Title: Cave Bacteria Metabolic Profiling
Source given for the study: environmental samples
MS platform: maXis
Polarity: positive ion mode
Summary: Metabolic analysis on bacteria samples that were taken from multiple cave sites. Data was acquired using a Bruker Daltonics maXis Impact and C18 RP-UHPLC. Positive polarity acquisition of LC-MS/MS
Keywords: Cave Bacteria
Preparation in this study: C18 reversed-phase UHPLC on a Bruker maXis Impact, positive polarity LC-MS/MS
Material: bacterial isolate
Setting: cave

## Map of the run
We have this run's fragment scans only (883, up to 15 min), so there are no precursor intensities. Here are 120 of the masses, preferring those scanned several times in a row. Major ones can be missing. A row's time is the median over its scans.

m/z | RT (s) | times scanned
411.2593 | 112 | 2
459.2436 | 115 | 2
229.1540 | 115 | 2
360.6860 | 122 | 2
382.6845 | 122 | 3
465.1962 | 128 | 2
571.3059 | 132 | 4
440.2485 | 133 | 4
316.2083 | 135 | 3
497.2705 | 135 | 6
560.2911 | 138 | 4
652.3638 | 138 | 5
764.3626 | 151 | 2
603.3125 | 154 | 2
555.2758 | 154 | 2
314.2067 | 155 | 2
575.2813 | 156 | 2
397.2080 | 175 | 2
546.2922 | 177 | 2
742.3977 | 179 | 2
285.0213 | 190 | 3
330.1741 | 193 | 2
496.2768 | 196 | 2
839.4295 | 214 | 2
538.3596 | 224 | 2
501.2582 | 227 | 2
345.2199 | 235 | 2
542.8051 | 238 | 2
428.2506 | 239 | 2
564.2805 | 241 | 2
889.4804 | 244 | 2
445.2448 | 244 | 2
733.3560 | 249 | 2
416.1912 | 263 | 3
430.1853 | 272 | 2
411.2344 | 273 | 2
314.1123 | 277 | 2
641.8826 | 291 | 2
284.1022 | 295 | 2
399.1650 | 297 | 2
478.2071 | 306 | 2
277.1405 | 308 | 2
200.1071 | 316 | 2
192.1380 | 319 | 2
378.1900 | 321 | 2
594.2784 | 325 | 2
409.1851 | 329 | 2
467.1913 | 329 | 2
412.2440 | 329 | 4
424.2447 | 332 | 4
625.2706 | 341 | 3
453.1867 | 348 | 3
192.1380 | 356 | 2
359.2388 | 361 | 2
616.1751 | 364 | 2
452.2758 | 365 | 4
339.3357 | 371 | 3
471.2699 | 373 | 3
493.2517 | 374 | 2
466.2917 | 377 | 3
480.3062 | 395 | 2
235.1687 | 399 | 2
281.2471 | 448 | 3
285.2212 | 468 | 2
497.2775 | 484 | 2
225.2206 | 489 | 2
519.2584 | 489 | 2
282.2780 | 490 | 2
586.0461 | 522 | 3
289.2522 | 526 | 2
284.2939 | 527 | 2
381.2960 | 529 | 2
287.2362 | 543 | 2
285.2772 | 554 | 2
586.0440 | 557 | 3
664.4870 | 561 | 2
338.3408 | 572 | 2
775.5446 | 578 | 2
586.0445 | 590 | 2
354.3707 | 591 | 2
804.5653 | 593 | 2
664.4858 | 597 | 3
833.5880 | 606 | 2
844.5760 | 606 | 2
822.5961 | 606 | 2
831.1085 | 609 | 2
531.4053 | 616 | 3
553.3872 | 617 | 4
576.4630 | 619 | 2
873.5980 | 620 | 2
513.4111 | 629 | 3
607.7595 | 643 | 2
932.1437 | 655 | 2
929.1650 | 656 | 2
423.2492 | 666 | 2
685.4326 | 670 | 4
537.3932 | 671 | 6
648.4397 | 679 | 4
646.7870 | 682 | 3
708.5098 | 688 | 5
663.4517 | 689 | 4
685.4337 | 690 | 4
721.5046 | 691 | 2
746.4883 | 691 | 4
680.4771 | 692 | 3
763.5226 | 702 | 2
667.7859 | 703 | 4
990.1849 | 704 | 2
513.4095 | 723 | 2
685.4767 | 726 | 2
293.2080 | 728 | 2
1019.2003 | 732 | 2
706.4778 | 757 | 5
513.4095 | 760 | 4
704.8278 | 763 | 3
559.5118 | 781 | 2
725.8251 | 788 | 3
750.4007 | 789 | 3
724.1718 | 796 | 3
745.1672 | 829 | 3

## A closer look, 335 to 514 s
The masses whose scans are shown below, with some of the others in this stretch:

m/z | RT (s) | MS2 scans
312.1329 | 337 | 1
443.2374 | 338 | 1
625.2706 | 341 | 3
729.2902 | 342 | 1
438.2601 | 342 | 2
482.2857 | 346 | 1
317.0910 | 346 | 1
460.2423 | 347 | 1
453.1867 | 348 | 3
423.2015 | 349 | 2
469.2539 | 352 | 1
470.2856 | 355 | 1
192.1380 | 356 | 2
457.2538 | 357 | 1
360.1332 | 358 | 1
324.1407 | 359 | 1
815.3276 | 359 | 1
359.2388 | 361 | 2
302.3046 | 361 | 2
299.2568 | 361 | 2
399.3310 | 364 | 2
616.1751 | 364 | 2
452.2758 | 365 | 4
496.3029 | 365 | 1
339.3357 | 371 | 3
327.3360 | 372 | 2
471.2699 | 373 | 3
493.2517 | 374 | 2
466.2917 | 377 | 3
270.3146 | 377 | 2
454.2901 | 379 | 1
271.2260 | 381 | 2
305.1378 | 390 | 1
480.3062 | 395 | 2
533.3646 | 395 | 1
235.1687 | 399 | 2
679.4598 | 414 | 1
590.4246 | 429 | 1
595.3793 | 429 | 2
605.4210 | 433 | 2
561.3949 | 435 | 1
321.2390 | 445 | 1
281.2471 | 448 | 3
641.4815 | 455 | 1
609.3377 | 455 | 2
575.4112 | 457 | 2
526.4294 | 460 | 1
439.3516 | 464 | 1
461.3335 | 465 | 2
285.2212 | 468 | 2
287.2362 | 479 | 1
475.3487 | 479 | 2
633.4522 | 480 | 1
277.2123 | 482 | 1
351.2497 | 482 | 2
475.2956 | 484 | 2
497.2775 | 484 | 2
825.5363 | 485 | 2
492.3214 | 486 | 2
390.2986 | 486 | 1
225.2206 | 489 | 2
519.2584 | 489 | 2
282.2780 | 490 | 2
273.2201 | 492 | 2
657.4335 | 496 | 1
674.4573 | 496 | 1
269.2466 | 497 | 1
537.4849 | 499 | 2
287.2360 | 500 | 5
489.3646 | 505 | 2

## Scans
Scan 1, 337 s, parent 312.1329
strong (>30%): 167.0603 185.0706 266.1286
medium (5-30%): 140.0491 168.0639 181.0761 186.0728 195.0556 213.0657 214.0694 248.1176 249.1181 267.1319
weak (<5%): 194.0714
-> Tentatively CC(C)C(NC(=O)c1cc2c(cn1)[nH]c1ccccc12)C(=O)O (C17H17N3O3, [M+H]+). (p = 0.58).
Ranked candidates for C17H17N3O3 [M+H]+:
- CC(C)C(NC(=O)c1cc2c(cn1)[nH]c1ccccc12)C(=O)O (0.58)
- CC(C)C(NC(=O)c1nccc2c1[nH]c1ccccc12)C(=O)O (in silico) (0.05)
- not listed (0.37)
Peak assignments:
- 140.0491 C10H6N+
- 167.0603 C11H7N2+
- 181.0761 C12H9N2+
- 185.0706 C11H9N2O+
- 194.0714 C12H8N3+
- 195.0556 C12H7N2O+
- 213.0657 C12H9N2O2+ (C5H9NO lost)
- 248.1176 C16H14N3+ (CH2O2 + H2O lost)
- 266.1286 C16H16N3O+ (CH2O2 lost)

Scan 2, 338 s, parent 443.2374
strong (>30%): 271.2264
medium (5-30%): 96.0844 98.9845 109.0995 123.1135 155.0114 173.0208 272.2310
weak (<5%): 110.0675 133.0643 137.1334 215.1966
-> Likely the lipid LPG 13:0 (C19H39O9P, [M+H]+). (p = 0.73).
Peak assignments:
- 98.9845 H4O4P+
- 109.0995 C8H13+
- 133.0643 C9H9O+
- 137.1334 C10H17+
- 173.0208 C3H10O6P+
- 271.2264 C16H31O3+

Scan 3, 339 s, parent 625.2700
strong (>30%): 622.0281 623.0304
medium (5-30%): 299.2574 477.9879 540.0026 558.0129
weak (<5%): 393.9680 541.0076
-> Tentative composition C24H51O14P2+. This scan alone may not settle the call. Much of the strong signal is not assigned to this ion.

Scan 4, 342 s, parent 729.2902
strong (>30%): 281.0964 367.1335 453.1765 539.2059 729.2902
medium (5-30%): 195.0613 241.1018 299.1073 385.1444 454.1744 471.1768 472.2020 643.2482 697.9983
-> Likely formula C32H50O17 ([M+Na]+, ion C32H50NaO17+). (p = 0.83). Class: Carboxylic acids and derivatives. This scan alone may not settle the call.
Ranked candidates for C32H50O17 [M+Na]+:
- CC(O)CC(=O)OC(C)CC(=O)OC(C)CC(=O)OC(C)CC(=O)OC(C)CC(=O)OC(C)CC(=O)OC(C)CC(=O)OC(C)CC(=O)O (in silico) (0.19)
- not listed (0.81)
Peak assignments:
- 195.0613 C8H12NaO4+
- 539.2059 C24H36NaO12+
- 729.2902 precursor

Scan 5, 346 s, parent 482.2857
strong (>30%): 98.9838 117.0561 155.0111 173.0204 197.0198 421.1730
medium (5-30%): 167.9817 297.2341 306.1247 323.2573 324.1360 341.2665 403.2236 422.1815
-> A weak lead: PE 17:0, C22H44NO8P, [M+H]+. This scan alone may not settle the call. (p = 0.53).
Peak assignments:
- 98.9838 H4O4P+
- 117.0561 C5H9O3+
- 173.0204 C3H10O6P+
- 197.0198 C5H10O6P+
- 323.2573 C20H35O3+
- 341.2665 C20H37O4+
- 403.2236 C20H36O6P+

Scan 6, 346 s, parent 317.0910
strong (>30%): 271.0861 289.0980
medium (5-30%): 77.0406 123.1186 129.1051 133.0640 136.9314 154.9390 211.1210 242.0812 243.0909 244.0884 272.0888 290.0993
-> Likely formula C19H12N2O3 ([M+H]+, ion C19H13N2O3+). This scan alone may not settle the call. (p = 0.89).
Ranked candidates for C19H12N2O3 [M+H]+:
- 1-benzoyl-9H-pyrido[3,4-b]indole-3-carboxylic acid, O=C(O)c1cc2c([nH]c3ccccc32)c(C(=O)c2ccccc2)n1 (0.15)
- not listed (0.85)
Peak assignments:
- 243.0909 C17H11N2+ (C2H2O3 lost)
- 271.0861 C18H11N2O+ (CH2O2 lost)
- 289.0980 C18H13N2O2+ (CO lost)

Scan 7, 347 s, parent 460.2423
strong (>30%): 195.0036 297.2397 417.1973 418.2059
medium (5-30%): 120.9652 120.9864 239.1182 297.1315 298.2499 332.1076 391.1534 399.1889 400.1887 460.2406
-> Likely the lipid LPE 15:1 (C20H40NO7P, [M+Na]+). (p = 0.75).
Peak assignments:
- 399.1889 C18H33NaO6P+ (C2H7NO lost)
- 400.1887 C17H32NNaO6P+ (C3H8O lost)
- 417.1973 C18H35NaO7P+ (C2H5N lost)
- 460.2406 precursor

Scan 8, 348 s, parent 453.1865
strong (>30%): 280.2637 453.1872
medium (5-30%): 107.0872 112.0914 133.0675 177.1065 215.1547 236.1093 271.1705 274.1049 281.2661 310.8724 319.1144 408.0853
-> Tentative composition C24H30NaO7+. This ion alone may not settle the call.

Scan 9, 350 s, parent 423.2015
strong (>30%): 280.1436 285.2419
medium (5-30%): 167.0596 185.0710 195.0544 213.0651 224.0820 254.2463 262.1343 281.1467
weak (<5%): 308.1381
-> [M+H]+ of C23H26N4O4; a weak lead is CC(C)CC(NC(=O)c1cc2c(cn1)[nH]c1ccccc12)C(=O)N1CCCC1C(=O)O or something close to it. (p = 0.63). Class: Carboxylic acids and derivatives.
Peak assignments:
- 167.0596 C11H7N2+
- 185.0710 C11H9N2O+
- 195.0544 C12H7N2O+
- 213.0651 C12H9N2O2+
- 224.0820 C13H10N3O+
- 262.1343 C17H16N3+
- 280.1436 C17H18N3O+
- 308.1381 C18H18N3O2+

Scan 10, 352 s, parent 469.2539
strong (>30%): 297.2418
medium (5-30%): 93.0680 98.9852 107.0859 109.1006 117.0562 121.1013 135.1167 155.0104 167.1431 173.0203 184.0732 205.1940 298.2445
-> A weak lead: LPG 15:1, C21H41O9P, [M+H]+. (p = 0.50).
Peak assignments:
- 98.9852 H4O4P+
- 107.0859 C8H11+
- 109.1006 C8H13+
- 117.0562 C5H9O3+
- 121.1013 C9H13+
- 135.1167 C10H15+
- 155.0104 C3H8O5P+
- 167.1431 C11H19O+
- 173.0203 C3H10O6P+
- 205.1940 C15H25+
- 297.2418 C18H33O3+

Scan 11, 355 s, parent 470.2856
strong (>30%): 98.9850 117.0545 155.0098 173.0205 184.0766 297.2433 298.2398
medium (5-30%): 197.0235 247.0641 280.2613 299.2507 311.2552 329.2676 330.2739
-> Tentative composition C21H45NO8P+. This ion alone may not settle the call. (p = 0.57).
Peak assignments:
- 98.9850 H4O4P+
- 117.0545 C5H9O3+
- 155.0098 C3H8O5P+
- 173.0205 C3H10O6P+
- 184.0766 C12H10NO+
- 280.2613 C18H34NO+
- 297.2433 C18H33O3+
- 298.2398 C17H32NO3+
- 311.2552 C19H35O3+
- 329.2676 C19H37O4+

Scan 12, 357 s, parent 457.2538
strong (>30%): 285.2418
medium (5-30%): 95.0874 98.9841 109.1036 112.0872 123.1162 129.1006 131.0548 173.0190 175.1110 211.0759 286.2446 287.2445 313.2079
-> A weak lead: LPG 14:0, C20H41O9P, [M+H]+. (p = 0.52).
Peak assignments:
- 95.0874 C7H11+
- 98.9841 H4O4P+
- 123.1162 C9H15+
- 175.1110 C12H15O+
- 211.0759 C14H11O2+
- 285.2418 C17H33O3+

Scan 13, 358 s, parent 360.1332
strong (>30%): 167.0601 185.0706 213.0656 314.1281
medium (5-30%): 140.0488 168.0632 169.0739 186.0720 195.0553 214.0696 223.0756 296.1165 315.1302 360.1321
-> Likely O=C(NC(Cc1ccccc1)C(=O)O)c1nccc2c1[nH]c1ccccc12 (C21H17N3O3, [M+H]+). (p = 0.73). Class: Carboxylic acids and derivatives.
Ranked candidates for C21H17N3O3 [M+H]+:
- O=C(NC(Cc1ccccc1)C(=O)O)c1nccc2c1[nH]c1ccccc12 (0.73)
- O=C(NC(Cc1ccccc1)C(=O)O)c1cc2c(cn1)[nH]c1ccccc12 (0.06)
- not listed (0.21)
Peak assignments:
- 140.0488 C10H6N+
- 167.0601 C11H7N2+ (*c1nccc2c1[nH]c1ccccc12)
- 185.0706 C11H9N2O+
- 195.0553 C12H7N2O+ (*C(=O)c1nccc2c1[nH]c1ccccc12)
- 213.0656 C12H9N2O2+
- 223.0756 C15H11O2+
- 296.1165 C20H14N3+ (CH2O2 + H2O lost)
- 314.1281 C20H16N3O+ (CH2O2 lost)
- 360.1321 precursor

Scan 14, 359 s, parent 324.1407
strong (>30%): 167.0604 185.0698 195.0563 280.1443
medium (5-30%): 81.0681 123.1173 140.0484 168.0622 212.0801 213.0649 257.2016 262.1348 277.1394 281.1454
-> Tentative composition C14H23NNaO6+. The call may need more than this one scan. Much of the strong signal is not assigned to this ion.

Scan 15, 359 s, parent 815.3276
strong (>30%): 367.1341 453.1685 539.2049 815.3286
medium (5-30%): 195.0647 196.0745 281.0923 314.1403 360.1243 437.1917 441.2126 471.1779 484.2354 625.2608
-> Tentatively CC(O)CC(=O)OC(C)CC(=O)OC(C)CC(=O)OC(C)CC(=O)OC(C)CC(=O)OC(C)CC(=O)OC(C)CC(=O)OC(C)CC(=O)OC(C)CC(=O)O (C36H56O19, [M+Na]+). (p = 0.68). Class: Carboxylic acids and derivatives. This scan alone may not settle the call.
Ranked candidates for C36H56O19 [M+Na]+:
- CC(O)CC(=O)OC(C)CC(=O)OC(C)CC(=O)OC(C)CC(=O)OC(C)CC(=O)OC(C)CC(=O)OC(C)CC(=O)OC(C)CC(=O)OC(C)CC(=O)O (0.68)
- not listed (0.32)
Peak assignments:
- 453.1685 C20H30NaO10+
- 539.2049 C24H36NaO12+
- 815.3286 precursor

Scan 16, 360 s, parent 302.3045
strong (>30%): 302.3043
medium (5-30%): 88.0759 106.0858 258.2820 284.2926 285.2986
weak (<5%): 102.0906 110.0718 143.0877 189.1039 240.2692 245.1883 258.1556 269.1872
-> Tentative composition C18H40NO2+. (p = 0.87).
Peak assignments:
- 88.0759 C4H10NO+
- 102.0906 C5H12NO+
- 106.0858 C4H12NO2+
- 240.2692 C16H34N+ (C2H6O2 lost)
- 258.2820 C16H36NO+ (C2H4O lost)
- 284.2926 C18H38NO+ (H2O lost)
- 302.3043 precursor

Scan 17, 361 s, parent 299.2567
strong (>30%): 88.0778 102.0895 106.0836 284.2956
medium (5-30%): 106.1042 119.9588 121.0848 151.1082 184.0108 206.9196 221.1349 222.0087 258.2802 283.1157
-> Tentative composition C18H35O3+. This scan alone may not settle the call. Much of the strong signal is not assigned to this ion.

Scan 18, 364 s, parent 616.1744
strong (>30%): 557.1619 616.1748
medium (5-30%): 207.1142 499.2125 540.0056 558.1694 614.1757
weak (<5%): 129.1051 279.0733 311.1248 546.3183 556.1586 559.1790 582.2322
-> Precursor loses C2H4O2 to 556.1586.

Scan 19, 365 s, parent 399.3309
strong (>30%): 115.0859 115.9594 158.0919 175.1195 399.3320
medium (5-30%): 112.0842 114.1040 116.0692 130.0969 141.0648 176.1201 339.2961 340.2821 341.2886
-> Tentative composition C21H43N4O3+. (p = 0.84). Class: Carboxylic acids and derivatives.
Peak assignments:
- 115.0859 C5H11N2O+
- 130.0969 C5H12N3O+
- 141.0648 C6H9N2O2+
- 158.0919 C6H12N3O2+
- 175.1195 C6H15N4O2+
- 340.2821 C20H38NO3+ (CH5N3 lost)
- 341.2886 C18H37N4O2+ (C3H6O lost)
- 399.3320 precursor

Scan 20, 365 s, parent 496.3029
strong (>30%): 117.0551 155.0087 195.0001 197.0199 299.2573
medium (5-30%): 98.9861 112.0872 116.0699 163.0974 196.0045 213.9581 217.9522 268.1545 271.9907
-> By mass alone: 116.0699 C5H10NO2+.

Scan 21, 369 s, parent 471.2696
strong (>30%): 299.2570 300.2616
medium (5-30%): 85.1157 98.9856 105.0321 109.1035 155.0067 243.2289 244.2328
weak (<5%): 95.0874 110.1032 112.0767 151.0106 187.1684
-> Likely the lipid LPG 15:0 (C21H43O9P, [M+H]+). (p = 0.75).
Peak assignments:
- 95.0874 C7H11+
- 98.9856 H4O4P+
- 105.0321 C7H5O+
- 187.1684 C11H23O2+
- 299.2570 C18H35O3+

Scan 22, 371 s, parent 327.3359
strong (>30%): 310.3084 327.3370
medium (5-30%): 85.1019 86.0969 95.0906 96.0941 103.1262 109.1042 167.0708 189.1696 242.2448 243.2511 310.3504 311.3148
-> Tentative composition C20H43N2O+. (p = 0.64).
Ranked candidates for C20H42N2O [M+H]+:
- N-(2-aminoethyl)octadecanamide, CCCCCCCCCCCCCCCCCC(=O)NCCN (0.08)
- CCCCCCCCCCCCCCC(=O)NCCCCCN (in silico) (0.03)
- not listed (0.89)
Peak assignments:
- 85.1019 C6H13+
- 86.0969 C5H12N+
- 310.3084 C20H40NO+ (NH3 lost)
- 327.3370 precursor

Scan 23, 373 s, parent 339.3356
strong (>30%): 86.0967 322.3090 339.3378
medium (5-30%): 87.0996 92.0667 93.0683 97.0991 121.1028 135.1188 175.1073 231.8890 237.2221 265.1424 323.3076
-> Likely formula C21H42N2O ([M+H]+, ion C21H43N2O+).

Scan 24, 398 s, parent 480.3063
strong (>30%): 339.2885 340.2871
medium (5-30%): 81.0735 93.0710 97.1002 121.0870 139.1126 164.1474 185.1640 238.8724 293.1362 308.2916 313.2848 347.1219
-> lysophosphatidylethanolamine; LPE 18:1; C23H46NO7P; [M+H]+.
Peak assignments:
- 93.0710 C7H9+
- 97.1002 C7H13+
- 121.0870 C5H13O3+
- 139.1126 C9H15O+
- 308.2916 C20H38NO+
- 339.2885 C21H39O3+
- 340.2871 C20H38NO3+

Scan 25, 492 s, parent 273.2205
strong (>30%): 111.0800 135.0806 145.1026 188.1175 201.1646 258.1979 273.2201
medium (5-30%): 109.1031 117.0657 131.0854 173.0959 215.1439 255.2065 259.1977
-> The ion is C19H29O+. (p = 0.94).
Ranked candidates for C19H28O [M+H]+:
- CC1=CCC2C3CCC4CC(=O)CC4(C)C3CCC12C (0.07)
- 5a-Androst-3-en-17-one, CC12CCC3C(CCC4C=CCCC43C)C1CCC2=O (0.04)
- not listed (0.89)
Peak assignments:
- 109.1031 C8H13+
- 111.0800 C7H11O+
- 131.0854 C10H11+
- 135.0806 C9H11O+
- 145.1026 C11H13+
- 173.0959 C12H13O+
- 201.1646 C15H21+ (C4H8O lost)
- 215.1439 C15H19O+ (C4H10 lost)
- 273.2201 precursor

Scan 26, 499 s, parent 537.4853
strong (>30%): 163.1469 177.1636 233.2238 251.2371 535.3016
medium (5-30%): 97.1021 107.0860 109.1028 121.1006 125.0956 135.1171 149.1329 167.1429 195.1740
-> Tentative composition C34H65O4+. (p = 0.65). Class: Fatty Acyls.
Peak assignments:
- 97.1021 C7H13+
- 107.0860 C8H11+
- 109.1028 C8H13+
- 121.1006 C9H13+
- 125.0956 C8H13O+
- 135.1171 C10H15+
- 149.1329 C11H17+
- 163.1469 C12H19+
- 167.1429 C11H19O+
- 177.1636 C13H21+
- 195.1740 C13H23O+
- 233.2238 C17H29+
- 251.2371 C17H31O+

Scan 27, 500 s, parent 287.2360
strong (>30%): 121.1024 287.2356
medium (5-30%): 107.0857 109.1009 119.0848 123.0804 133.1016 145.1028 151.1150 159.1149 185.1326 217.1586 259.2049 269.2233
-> The ion is C20H31O+. (p = 0.99).
Peak assignments:
- 107.0857 C8H11+
- 109.1009 C8H13+
- 119.0848 C9H11+
- 121.1024 C9H13+
- 123.0804 C8H11O+
- 133.1016 C10H13+
- 145.1028 C11H13+
- 185.1326 C14H17+
- 217.1586 C15H21O+ (C5H10 lost)
- 259.2049 C18H27O+ (C2H4 lost)
- 287.2356 precursor

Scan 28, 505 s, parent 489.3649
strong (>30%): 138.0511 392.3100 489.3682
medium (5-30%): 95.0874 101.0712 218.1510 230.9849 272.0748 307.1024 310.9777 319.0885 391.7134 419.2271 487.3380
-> By mass alone: 101.0712 C4H9N2O+, 95.0874 C7H11+.

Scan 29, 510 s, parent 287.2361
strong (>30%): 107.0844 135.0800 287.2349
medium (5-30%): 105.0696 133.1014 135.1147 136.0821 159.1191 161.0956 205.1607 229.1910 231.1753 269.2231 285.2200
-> The ion is C20H31O+. (p = 0.99).
Ranked candidates for C20H32O2 [M+H-H2O]+:
- Agatholal, C=C1CCC2C(C)(C=O)CCCC2(C)C1CCC(C)=CCO (0.15)
- not listed (0.85)
Peak assignments:
- 105.0696 C8H9+
- 107.0844 C8H11+
- 133.1014 C10H13+
- 135.0800 C9H11O+
- 161.0956 C11H13O+
- 205.1607 C14H21O+ (C6H10 lost)
- 231.1753 C16H23O+ (C4H8 lost)
- 287.2349 precursor

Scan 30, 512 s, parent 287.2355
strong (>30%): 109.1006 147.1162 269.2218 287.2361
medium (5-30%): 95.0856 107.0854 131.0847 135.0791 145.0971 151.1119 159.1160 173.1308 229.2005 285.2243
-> The ion is C20H31O+.

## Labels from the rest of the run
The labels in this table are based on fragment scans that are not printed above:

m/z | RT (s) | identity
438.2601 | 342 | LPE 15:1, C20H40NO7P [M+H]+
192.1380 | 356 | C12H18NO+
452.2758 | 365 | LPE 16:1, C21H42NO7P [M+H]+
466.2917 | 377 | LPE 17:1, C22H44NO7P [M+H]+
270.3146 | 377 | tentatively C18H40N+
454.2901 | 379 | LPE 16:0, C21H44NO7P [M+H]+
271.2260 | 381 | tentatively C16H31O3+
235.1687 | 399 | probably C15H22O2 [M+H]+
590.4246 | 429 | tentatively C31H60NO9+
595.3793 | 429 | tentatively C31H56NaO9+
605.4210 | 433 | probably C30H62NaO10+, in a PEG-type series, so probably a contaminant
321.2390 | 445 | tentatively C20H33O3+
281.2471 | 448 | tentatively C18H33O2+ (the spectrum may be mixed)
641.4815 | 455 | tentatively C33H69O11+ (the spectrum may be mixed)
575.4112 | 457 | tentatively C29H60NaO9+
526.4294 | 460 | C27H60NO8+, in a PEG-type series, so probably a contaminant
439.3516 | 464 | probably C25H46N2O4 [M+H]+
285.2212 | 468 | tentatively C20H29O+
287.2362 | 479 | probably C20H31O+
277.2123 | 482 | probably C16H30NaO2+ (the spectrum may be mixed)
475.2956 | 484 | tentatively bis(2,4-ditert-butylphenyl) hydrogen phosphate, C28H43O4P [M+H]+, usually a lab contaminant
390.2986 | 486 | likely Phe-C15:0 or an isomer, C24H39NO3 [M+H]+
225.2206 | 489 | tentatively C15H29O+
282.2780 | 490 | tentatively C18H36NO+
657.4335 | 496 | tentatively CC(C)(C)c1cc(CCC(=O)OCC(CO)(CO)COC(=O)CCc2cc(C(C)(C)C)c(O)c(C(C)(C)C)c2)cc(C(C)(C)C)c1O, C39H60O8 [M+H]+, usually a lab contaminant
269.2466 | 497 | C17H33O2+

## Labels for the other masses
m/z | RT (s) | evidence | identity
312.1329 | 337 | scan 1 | tentatively CC(C)C(NC(=O)c1cc2c(cn1)[nH]c1ccccc12)C(=O)O, C17H17N3O3 [M+H]+
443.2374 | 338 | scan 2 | likely LPG 13:0, C19H39O9P [M+H]+, often an added standard
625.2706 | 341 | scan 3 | tentatively C24H51O14P2+ (the spectrum may be mixed)
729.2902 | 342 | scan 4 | probably C32H50O17 [M+Na]+
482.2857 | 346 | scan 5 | tentatively PE 17:0, C22H44NO8P [M+H]+
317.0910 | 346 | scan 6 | probably C19H12N2O3 [M+H]+
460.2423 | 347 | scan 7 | likely LPE 15:1, C20H40NO7P [M+Na]+
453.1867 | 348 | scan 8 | tentatively C24H30NaO7+
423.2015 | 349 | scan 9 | tentatively CC(C)CC(NC(=O)c1cc2c(cn1)[nH]c1ccccc12)C(=O)N1CCCC1C(=O)O or an isomer, C23H26N4O4 [M+H]+
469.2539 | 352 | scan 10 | tentatively LPG 15:1, C21H41O9P [M+H]+
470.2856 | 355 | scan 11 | tentatively C21H45NO8P+
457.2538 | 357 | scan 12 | tentatively LPG 14:0, C20H41O9P [M+H]+
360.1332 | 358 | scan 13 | likely O=C(NC(Cc1ccccc1)C(=O)O)c1nccc2c1[nH]c1ccccc12, C21H17N3O3 [M+H]+
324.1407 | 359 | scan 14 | tentatively C14H23NNaO6+ (the spectrum may be mixed)
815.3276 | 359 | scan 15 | tentatively CC(O)CC(=O)OC(C)CC(=O)OC(C)CC(=O)OC(C)CC(=O)OC(C)CC(=O)OC(C)CC(=O)OC(C)CC(=O)OC(C)CC(=O)OC(C)CC(=O)O, C36H56O19 [M+Na]+, usually a lab contaminant
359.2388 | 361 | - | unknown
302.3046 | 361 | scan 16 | tentatively C18H40NO2+
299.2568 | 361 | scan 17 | tentatively C18H35O3+ (the spectrum may be mixed)
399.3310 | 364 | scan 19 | tentatively C21H43N4O3+
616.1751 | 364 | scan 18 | unknown
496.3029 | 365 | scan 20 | unknown
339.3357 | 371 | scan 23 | probably C21H42N2O [M+H]+
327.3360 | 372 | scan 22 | tentatively C20H43N2O+
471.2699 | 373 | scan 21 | likely LPG 15:0, C21H43O9P [M+H]+
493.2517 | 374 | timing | probably [M+Na]+ of the molecule that gives 471.2699 (likely LPG 15:0)
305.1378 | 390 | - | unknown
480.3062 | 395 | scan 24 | LPE 18:1, C23H46NO7P [M+H]+
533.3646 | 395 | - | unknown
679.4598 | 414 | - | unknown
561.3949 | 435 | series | probably an ethoxylated polymer, in a series 44.026 Da apart in neutral mass
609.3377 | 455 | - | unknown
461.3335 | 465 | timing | probably [M+Na]+ of the molecule that gives 439.3516 (C25H46N2O4)
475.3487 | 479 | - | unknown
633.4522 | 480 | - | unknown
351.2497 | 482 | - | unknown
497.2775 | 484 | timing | probably [M+Na]+ of the molecule that gives 475.2956 (C28H43O4P), usually a lab contaminant
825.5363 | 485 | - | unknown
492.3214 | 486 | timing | probably [M+NH4]+ of the molecule that gives 475.2956 (C28H43O4P), usually a lab contaminant
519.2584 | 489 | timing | probably [M+2Na-H]+ of the molecule that gives 475.2956 (C28H43O4P), usually a lab contaminant
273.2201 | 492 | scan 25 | C19H29O+
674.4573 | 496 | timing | probably [M+NH4]+ of the molecule that gives 657.4335 (C39H60O8), usually a lab contaminant
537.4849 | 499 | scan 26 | tentatively C34H65O4+
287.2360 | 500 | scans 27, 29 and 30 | C20H31O+
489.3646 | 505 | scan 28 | unknown

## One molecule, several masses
- At 373 s, 2 masses probably come from one molecule, likely LPG 15:0 (C21H43O9P): 471.2699 [M+H]+ and 493.2517 [M+Na]+.
- At 464 s, 2 masses probably come from one molecule, C25H46N2O4: 439.3516 [M+H]+ and 461.3335 [M+Na]+.
- At 484 s, 4 masses probably come from one molecule, tentatively bis(2,4-ditert-butylphenyl) hydrogen phosphate (C28H43O4P), usually a lab contaminant: 475.2956 [M+H]+, 497.2775 [M+Na]+, 492.3214 [M+NH4]+ and 519.2584 [M+2Na-H]+.
- At 496 s, 2 masses probably come from one molecule, tentatively CC(C)(C)c1cc(CCC(=O)OCC(CO)(CO)COC(=O)CCc2cc(C(C)(C)C)c(O)c(C(C)(C)C)c2)cc(C(C)(C)C)c1O (C39H60O8), usually a lab contaminant: 657.4335 [M+H]+ and 674.4573 [M+NH4]+.